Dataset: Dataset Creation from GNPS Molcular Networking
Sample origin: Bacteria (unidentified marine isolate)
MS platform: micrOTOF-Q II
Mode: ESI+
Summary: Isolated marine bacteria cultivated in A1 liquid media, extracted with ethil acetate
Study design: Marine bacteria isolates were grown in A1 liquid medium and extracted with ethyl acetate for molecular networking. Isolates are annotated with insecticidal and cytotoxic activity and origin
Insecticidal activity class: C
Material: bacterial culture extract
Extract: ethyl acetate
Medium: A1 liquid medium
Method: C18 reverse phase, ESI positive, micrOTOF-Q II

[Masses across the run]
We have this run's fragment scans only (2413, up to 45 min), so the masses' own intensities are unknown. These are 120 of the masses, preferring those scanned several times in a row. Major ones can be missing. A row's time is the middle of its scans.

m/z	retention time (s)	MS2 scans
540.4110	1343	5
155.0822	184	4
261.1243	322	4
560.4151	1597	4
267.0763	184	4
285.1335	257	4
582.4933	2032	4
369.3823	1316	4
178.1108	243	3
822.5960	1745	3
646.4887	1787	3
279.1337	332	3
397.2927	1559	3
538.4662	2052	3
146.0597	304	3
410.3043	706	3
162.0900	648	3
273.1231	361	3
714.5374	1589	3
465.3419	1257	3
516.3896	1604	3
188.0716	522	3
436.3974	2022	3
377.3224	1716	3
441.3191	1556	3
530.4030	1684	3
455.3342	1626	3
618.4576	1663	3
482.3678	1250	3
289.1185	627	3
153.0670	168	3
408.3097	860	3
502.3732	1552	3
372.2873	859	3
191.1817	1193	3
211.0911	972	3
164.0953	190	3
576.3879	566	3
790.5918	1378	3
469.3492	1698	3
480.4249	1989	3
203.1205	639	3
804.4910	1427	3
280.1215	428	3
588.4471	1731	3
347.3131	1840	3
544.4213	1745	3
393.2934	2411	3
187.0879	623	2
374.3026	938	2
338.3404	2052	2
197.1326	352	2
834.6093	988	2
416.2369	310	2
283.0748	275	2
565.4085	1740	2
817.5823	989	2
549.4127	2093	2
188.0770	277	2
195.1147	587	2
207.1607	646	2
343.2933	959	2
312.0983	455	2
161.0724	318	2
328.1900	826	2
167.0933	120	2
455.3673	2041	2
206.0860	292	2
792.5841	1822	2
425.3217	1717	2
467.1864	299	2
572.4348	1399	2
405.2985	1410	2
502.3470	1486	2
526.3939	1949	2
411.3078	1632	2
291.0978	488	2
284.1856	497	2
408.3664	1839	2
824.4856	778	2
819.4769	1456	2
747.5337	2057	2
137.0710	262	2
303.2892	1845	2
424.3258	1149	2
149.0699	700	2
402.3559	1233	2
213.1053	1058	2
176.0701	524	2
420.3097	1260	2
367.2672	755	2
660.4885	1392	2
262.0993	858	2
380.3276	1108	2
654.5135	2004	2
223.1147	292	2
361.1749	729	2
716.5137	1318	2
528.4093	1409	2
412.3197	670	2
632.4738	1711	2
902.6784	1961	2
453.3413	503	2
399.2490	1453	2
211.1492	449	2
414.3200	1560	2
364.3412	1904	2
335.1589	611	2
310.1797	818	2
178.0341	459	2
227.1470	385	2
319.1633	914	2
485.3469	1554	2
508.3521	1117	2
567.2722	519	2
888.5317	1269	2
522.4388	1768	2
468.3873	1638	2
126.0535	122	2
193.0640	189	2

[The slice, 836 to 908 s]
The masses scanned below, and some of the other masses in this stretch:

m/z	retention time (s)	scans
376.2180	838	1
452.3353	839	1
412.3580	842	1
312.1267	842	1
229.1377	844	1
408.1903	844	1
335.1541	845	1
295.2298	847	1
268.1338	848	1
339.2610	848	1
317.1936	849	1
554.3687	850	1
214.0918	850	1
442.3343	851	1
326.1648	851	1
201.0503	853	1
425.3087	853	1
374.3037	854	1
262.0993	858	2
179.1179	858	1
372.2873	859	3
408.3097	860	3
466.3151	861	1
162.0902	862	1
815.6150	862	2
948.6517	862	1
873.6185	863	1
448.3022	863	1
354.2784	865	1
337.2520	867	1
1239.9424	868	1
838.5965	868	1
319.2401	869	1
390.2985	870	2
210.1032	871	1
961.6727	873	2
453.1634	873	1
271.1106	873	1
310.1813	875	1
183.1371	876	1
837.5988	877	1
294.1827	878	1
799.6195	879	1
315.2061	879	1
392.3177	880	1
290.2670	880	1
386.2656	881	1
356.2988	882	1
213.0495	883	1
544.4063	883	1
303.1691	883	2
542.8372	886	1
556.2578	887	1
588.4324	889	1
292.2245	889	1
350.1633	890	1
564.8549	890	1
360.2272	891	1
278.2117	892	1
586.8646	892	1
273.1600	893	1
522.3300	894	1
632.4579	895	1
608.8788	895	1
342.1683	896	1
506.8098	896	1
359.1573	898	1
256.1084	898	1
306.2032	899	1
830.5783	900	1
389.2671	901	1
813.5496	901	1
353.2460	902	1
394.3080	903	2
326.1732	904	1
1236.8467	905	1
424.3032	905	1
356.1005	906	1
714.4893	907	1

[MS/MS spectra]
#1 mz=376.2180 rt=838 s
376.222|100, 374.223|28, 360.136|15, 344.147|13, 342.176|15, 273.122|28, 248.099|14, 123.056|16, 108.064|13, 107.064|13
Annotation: Fragments with one fitting formula: 108.064 C3H10NO3+. No formula scored well. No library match.

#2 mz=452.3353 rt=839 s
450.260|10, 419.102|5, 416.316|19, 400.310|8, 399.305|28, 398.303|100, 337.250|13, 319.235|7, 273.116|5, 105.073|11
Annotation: Likely formula C26H45NO5 ([M+H]+, ion C26H46NO5+). Class: Steroids and steroid derivatives.
Assigned peaks: 416.316 C26H42NO3+ (loss of 2 H2O) | 398.303 C26H40NO2+ (loss of 3 H2O) | 337.250 C24H33O+

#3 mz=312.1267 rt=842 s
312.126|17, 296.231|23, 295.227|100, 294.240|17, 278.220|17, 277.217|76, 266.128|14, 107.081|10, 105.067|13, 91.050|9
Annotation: Best ion formula, uncertain: C12H18N5O5+. This spectrum alone may not be enough to confirm it. Much of the strong signal is not assigned to this ion.

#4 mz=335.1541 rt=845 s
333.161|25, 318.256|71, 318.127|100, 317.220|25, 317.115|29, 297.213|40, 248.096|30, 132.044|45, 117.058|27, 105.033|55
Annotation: Precursor loses NH3 to 318.127. No formula scored well. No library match.

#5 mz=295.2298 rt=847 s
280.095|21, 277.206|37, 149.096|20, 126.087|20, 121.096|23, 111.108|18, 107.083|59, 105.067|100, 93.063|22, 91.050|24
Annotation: Best ion formula, uncertain: C18H31O3+. A better scan would help confirm this. Much of the strong signal is not assigned to this ion.

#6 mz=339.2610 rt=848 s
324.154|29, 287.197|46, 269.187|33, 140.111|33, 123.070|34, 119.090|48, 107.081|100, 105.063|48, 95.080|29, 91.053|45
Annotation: No formula scored well. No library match.

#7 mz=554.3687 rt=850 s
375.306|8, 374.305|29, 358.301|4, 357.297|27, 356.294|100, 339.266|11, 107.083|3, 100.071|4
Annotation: Likely formula C30H51NO8 ([M+H]+, ion C30H52NO8+).
Assigned peaks: 374.305 C24H40NO2+ | 356.294 C24H38NO+

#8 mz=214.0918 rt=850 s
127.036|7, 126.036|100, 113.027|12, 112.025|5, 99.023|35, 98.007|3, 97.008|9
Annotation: Candidate ion formulas, none certain: C10H16NO2S+ 0.12. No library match.

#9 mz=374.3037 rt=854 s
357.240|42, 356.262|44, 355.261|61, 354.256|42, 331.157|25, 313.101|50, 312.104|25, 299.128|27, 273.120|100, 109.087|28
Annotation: No formula scored well. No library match.

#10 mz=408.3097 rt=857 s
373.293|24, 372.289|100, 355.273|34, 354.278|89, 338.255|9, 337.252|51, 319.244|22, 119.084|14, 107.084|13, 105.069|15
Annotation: The ion is C24H42NO4+. Class: Steroids and steroid derivatives.
Assigned peaks: 372.289 C24H38NO2+ (loss of 2 H2O) | 354.278 C24H36NO+ (loss of 3 H2O) | 337.252 C24H33O+ | 319.244 C24H31+ | 119.084 C9H11+ | 107.084 C8H11+ | 105.069 C8H9+

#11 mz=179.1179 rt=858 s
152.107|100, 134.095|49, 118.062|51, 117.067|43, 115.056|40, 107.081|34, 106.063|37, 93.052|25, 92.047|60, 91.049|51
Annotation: The ion is C10H15N2O+. Much of the strong signal is not assigned to this ion.

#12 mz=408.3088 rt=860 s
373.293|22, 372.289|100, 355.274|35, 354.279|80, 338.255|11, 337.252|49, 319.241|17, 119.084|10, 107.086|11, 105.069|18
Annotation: Likely formula C24H41NO4 ([M+H]+, ion C24H42NO4+). Class: Steroids and steroid derivatives.
Assigned peaks: 372.289 C24H38NO2+ (loss of 2 H2O) | 354.279 C24H36NO+ (loss of 3 H2O) | 337.252 C24H33O+ | 319.241 C24H31+ | 119.084 C9H11+ | 107.086 C8H11+ | 105.069 C8H9+
Structure candidates for C24H41NO4 [M+H]+, most likely first: CC(CCC(N)=O)C1CCC2C3C(O)CC4CC(O)CCC4(C)C3CC(O)C12C: 0.19 | CC(CCC(N)=O)C1CCC2C3C(O)C(O)C4CC(O)CCC4(C)C3CCC12C (in silico): 0.03 | other: 0.78

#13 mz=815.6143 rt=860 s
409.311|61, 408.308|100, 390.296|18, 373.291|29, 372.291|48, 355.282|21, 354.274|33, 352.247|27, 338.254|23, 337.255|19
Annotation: Appears at about the same time as scan 12, and the two masses fit one molecule, C24H41NO4, as [M+H]+ there and [2M+H]+ here. The ion is then C48H83N2O8+.
Assigned peaks: 408.308 C24H42NO4+ | 390.296 C24H40NO3+ | 372.291 C24H38NO2+ | 355.282 C21H39O4+ | 352.247 C20H34NO4+ | 338.254 C16H36NO6+

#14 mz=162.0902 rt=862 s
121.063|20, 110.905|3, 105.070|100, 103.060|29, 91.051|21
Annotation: Best ion formula, uncertain: C10H12NO+.
Assigned peaks: 121.063 C8H9O+ (loss of C2H3N) | 105.070 C8H9+ (loss of C2H3NO)

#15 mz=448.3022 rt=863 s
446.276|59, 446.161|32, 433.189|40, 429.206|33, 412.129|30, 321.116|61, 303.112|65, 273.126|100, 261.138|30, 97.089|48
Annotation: Best ion formula, uncertain: C26H42NO5+. A better scan would help confirm this.

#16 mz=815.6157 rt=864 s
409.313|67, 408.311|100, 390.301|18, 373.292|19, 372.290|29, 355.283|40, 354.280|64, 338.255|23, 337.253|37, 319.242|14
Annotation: Comes out with scan 12, and the two masses fit one molecule, C24H41NO4, as [M+H]+ there and [2M+H]+ here. So this ion is probably C48H83N2O8+.
Assigned peaks: 409.313 C21H45O7+ | 408.311 C24H42NO4+ | 373.292 C21H41O5+ | 372.290 C24H38NO2+ | 355.283 C21H39O4+ | 354.280 C24H36NO+ | 337.253 C24H33O+ | 319.242 C24H31+

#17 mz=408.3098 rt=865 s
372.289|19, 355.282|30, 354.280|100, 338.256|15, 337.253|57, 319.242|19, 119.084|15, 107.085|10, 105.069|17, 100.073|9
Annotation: The ion is C24H42NO4+. Class: Steroids and steroid derivatives.
Assigned peaks: 372.289 C24H38NO2+ (loss of 2 H2O) | 354.280 C24H36NO+ (loss of 3 H2O) | 337.253 C24H33O+ | 319.242 C24H31+ | 119.084 C9H11+ | 107.085 C8H11+ | 105.069 C8H9+ | 100.073 C5H10NO+

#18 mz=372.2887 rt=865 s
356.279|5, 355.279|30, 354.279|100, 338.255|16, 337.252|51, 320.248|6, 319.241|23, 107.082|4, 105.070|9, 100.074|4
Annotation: Comes out with scan 12, and together they fit one molecule, C24H41NO4, as [M+H]+ there and [M+H-2H2O]+ here. So this ion is probably C24H38NO2+.
Assigned peaks: 354.279 C24H36NO+ (loss of H2O) | 337.252 C24H33O+ (loss of H2O + NH3) | 319.241 C24H31+ (loss of 2 H2O + NH3) | 105.070 C8H9+ | 100.074 C5H10NO+
Structure candidates, most likely first: CC(CCC(N)=O)C1CCC2C3C(O)CC4CC(O)CCC4(C)C3CC(O)C12C as [M+H-2H2O]+: 0.24 | CC(CCC(N)=O)C1CCC2=C3CCC4CC(O)CCC4(C)C3CC(O)C21C as [M+H-H2O]+: 0.20 | CC(CCC(N)=O)C1CCC2C3C(=O)CC4CC(O)CCC4(C)C3CCC12C as [M+H-H2O]+: 0.07 | other: 0.49

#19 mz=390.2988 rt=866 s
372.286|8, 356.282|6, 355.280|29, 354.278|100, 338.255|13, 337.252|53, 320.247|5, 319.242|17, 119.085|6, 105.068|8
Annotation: The ion is C24H40NO3+. Class: Steroids and steroid derivatives.
Assigned peaks: 372.286 C24H38NO2+ (loss of H2O) | 354.278 C24H36NO+ (loss of 2 H2O) | 337.252 C24H33O+ (loss of 2 H2O + NH3) | 319.242 C24H31+ | 119.085 C9H11+ | 105.068 C8H9+

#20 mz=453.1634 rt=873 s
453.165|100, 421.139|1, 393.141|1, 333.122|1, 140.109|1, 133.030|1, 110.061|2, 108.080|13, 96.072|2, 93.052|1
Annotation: Fragments with one fitting formula: 93.052 C3H9O3+. Candidate ion formulas, none certain: C22H26N2NaO7+ 0.12. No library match.

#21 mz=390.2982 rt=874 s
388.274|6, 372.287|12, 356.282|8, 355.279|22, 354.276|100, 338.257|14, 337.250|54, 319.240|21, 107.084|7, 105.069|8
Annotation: The ion is C24H40NO3+. Class: Steroids and steroid derivatives.
Assigned peaks: 372.287 C24H38NO2+ (loss of H2O) | 354.276 C24H36NO+ (loss of 2 H2O) | 337.250 C24H33O+ (loss of 2 H2O + NH3) | 319.240 C24H31+ | 107.084 C8H11+ | 105.069 C8H9+
Structure candidates, most likely first: CC(CCC(N)=O)C1CCC2C3C(O)CC4CC(O)CCC4(C)C3CC(O)C12C as [M+H-H2O]+: 0.23 | CC(CCC(N)=O)C1CCC2C3C(=O)CC4CC(O)CCC4(C)C3CCC12C as [M+H]+: 0.13 | CC(CCC(N)=O)C1CCC2C3C=CC4CC(O)CCC4(C)C3CC(O)C12C as [M+H]+ (in silico): 0.04 | other: 0.60

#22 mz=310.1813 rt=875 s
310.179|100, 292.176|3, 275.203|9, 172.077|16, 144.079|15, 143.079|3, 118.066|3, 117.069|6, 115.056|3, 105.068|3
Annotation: Best ion formula, uncertain: C20H24NO2+.

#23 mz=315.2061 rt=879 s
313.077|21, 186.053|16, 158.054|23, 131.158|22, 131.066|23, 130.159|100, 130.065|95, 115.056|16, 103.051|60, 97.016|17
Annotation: Best ion formula, uncertain: C19H27N2O2+.
Assigned peaks: 186.053 C11H8NO2+ | 130.159 C8H20N+ | 130.065 C9H8N+ | 103.051 C3H7N2O2+
Structure candidates for C19H26N2O2 [M+H]+, most likely first: N,N-dibutyl-2-(2-phenyl-1,3-oxazol-4-yl)acetamide, CCCCN(CCCC)C(=O)Cc1coc(-c2ccccc2)n1: 0.15 | other: 0.85

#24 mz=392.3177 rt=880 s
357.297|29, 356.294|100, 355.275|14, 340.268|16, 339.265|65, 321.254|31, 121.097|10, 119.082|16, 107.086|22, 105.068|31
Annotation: Likely formula C24H41NO3 ([M+H]+, ion C24H42NO3+). Class: Steroids and steroid derivatives.
Assigned peaks: 356.294 C24H38NO+ (loss of 2 H2O) | 339.265 C24H35O+ (loss of 2 H2O + NH3) | 321.254 C24H33+ | 107.086 C8H11+ | 105.068 C8H9+
Structure candidates for C24H41NO3 [M+H]+, most likely first: CC(CCC(N)=O)C1CCC2C3CCC4CC(O)CCC4(C)C3CC(O)C12C: 0.12 | CC(CCC(N)=O)C1CCC2C3C(O)CC4CC(O)CCC4(C)C3CCC12C: 0.11 | CC(CCC(N)=O)C1CCC2C3CC(O)C4CC(O)CCC4(C)C3CCC12C (in silico): 0.04 | other: 0.73

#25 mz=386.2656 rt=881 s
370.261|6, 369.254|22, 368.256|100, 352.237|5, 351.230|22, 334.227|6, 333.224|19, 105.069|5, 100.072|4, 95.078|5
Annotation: Precursor loses H2O to 368.256, H2O + NH3 to 351.230. Candidate ion formulas, none certain: C19H36N3O5+ 0.45. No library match.

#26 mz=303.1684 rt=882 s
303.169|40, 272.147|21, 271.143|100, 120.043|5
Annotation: Candidate ion formulas, none certain: C10H28N2O6P+ 0.09. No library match.

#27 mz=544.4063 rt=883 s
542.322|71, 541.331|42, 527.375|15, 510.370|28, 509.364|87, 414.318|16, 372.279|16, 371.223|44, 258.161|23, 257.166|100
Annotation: Precursor loses NH3 to 527.375, H2O + NH3 to 509.364. No formula scored well. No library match.

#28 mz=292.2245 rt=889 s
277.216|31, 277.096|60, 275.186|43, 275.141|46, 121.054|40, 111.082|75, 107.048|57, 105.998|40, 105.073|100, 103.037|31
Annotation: Fragments with one fitting formula: 111.082 C7H11O+, 103.037 C4H7O3+. No formula scored well. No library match.

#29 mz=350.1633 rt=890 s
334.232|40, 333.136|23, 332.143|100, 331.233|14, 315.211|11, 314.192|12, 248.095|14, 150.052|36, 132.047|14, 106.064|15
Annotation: Precursor loses NH3 to 333.136. No formula scored well. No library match.

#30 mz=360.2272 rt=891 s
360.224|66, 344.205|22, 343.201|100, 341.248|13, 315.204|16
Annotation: Precursor loses NH3 to 343.201, CH3NO to 315.204. Candidate ion formulas, none certain: C20H30N3O3+ 0.79; C18H31N3NaO3+ 0.18. Top candidate: [M+H]+ of C20H29N3O3. Assuming C20H30N3O3+: assigned product ions: 343.201 C20H27N2O3+, 315.204 C19H27N2O2+. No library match.

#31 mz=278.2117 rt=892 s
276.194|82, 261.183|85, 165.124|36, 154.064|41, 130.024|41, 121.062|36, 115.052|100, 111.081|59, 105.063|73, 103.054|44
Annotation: Best ion formula, uncertain: C17H28NO2+. Much of the strong signal is not assigned to this ion.

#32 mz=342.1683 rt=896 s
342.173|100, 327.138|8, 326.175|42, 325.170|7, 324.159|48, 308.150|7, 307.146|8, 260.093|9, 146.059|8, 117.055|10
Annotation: Precursor loses H2O to 324.159. No formula scored well. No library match.

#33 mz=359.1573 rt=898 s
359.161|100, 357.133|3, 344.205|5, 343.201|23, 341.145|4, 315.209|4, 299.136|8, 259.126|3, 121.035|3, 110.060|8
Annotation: Precursor loses H2O to 341.145, C2H4O2 to 299.136. No formula scored well. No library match.

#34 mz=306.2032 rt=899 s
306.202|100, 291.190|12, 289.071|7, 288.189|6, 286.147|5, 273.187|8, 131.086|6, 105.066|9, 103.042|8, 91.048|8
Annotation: Precursor loses H2O to 288.189. No formula scored well. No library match.

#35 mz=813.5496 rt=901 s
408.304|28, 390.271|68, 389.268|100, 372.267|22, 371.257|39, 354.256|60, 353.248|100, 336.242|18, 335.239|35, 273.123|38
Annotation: The ion is C48H77O10+. Class: Steroids and steroid derivatives.
Assigned peaks: 389.268 C24H37O4+ | 371.257 C24H35O3+ | 273.123 C20H17O+

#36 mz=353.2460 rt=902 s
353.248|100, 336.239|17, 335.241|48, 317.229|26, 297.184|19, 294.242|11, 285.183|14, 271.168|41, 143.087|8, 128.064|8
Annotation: Best ion formula, uncertain: C24H33O2+. May be an in-source fragment.
Assigned peaks: 353.248 precursor | 317.229 C24H29+ (loss of 2 H2O) | 297.184 C20H25O2+ (loss of C4H8) | 285.183 C19H25O2+ (loss of C5H8) | 271.168 C18H23O2+ (loss of C6H10)

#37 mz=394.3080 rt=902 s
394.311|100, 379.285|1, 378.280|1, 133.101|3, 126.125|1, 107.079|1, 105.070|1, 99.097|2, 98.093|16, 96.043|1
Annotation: The ion is C27H40NO+.

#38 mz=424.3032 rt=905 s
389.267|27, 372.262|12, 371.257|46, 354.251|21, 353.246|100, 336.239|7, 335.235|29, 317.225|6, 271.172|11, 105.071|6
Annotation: Likely 7-Ketodeoxycholic acid, CC(CCC(=O)O)C1CCC2C3C(=O)CC4CC(O)CCC4(C)C3CC(O)C12C or a close isomer (C24H38O5, [M+NH4]+). Class: Steroids and steroid derivatives.
Assigned peaks: 389.267 C24H37O4+ (loss of H2O + NH3) | 371.257 C24H35O3+ (loss of 2 H2O + NH3) | 353.246 C24H33O2+ | 335.235 C24H31O+ | 105.071 C8H9+
Structure candidates for C24H38O5 [M+NH4]+, most likely first: 7-Ketodeoxycholic acid, CC(CCC(=O)O)C1CCC2C3C(=O)CC4CC(O)CCC4(C)C3CC(O)C12C: 0.47 | other: 0.53

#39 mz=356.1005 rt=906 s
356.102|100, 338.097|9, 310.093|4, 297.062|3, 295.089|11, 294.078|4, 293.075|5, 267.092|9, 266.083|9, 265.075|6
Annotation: Precursor loses CH2O2 to 310.093. No formula scored well. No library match.

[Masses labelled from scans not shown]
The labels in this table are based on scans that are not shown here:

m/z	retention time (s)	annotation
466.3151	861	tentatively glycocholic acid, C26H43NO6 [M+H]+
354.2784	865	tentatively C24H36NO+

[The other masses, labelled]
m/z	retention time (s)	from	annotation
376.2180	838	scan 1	unlabelled
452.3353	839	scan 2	probably C26H45NO5 [M+H]+
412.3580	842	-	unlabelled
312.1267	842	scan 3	tentatively C12H18N5O5+ (the spectrum may be mixed)
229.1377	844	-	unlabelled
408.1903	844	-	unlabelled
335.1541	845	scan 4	unlabelled
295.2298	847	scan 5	tentatively C18H31O3+ (the spectrum may be mixed)
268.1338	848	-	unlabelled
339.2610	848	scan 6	unlabelled
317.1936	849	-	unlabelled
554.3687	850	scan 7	probably C30H51NO8 [M+H]+
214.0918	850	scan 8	unlabelled
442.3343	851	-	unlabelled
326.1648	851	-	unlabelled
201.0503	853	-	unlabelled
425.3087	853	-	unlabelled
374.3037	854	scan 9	unlabelled
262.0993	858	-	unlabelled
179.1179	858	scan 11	probably C10H15N2O+ (the spectrum may be mixed)
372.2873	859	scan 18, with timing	probably [M+H-2H2O]+ of the molecule that gives 408.3097 (C24H41NO4)
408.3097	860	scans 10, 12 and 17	probably C24H41NO4 [M+H]+
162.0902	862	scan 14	tentatively C10H12NO+
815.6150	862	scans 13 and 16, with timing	probably [2M+H]+ of the molecule that gives 408.3097 (C24H41NO4)
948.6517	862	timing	probably [2M+NH4]+ of the molecule that gives 466.3151 (tentatively glycocholic acid)
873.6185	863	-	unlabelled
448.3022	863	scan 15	tentatively C26H42NO5+
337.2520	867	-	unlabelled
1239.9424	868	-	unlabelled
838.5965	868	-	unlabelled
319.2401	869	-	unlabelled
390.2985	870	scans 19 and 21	C24H40NO3+
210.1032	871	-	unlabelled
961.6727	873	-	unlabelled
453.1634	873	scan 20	unlabelled
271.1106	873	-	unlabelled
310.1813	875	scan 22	tentatively C20H24NO2+
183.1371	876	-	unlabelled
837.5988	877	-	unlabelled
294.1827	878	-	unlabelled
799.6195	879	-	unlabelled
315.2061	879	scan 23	tentatively C19H27N2O2+
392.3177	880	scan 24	probably C24H41NO3 [M+H]+
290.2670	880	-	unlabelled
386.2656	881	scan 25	unlabelled
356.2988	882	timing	probably [M+H-2H2O]+ of the molecule that gives 392.3177 (C24H41NO3)
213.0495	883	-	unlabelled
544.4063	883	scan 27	unlabelled
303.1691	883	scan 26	unlabelled
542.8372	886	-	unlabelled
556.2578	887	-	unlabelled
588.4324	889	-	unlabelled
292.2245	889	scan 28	unlabelled
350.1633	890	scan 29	unlabelled
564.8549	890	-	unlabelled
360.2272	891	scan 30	unlabelled
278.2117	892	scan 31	tentatively C17H28NO2+ (the spectrum may be mixed)
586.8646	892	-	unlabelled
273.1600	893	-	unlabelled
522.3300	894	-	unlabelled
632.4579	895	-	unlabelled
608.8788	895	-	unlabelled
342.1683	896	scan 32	unlabelled
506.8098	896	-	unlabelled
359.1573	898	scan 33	unlabelled
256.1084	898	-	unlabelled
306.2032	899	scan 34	unlabelled
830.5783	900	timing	probably [2M+NH4]+ of the molecule that gives 424.3032 (likely 7-Ketodeoxycholic acid or an isomer)
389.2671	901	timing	probably [M+H-H2O]+ of the molecule that gives 424.3032 (likely 7-Ketodeoxycholic acid or an isomer)
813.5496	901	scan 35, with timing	probably [2M+H]+ of the molecule that gives 424.3032 (likely 7-Ketodeoxycholic acid or an isomer)
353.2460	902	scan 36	tentatively C24H33O2+
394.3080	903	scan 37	probably C27H40NO+
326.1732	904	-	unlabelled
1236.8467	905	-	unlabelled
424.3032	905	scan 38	likely 7-Ketodeoxycholic acid or an isomer, C24H38O5 [M+NH4]+
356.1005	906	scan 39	unlabelled
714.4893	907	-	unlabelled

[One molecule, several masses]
- At 860 s, 3 masses probably come from one molecule, C24H41NO4: 408.3097 [M+H]+, 372.2873 [M+H-2H2O]+ and 815.6150 [2M+H]+.
- At 861 s, 2 masses probably come from one molecule, tentatively glycocholic acid (C26H43NO6): 466.3151 [M+H]+ and 948.6517 [2M+NH4]+.
- At 880 s, 2 masses probably come from one molecule, C24H41NO3: 392.3177 [M+H]+ and 356.2988 [M+H-2H2O]+.
- At 905 s, 4 masses probably come from one molecule, likely 7-Ketodeoxycholic acid or an isomer (C24H38O5): 424.3032 [M+NH4]+, 389.2671 [M+H-H2O]+, 813.5496 [2M+H]+ and 830.5783 [2M+NH4]+.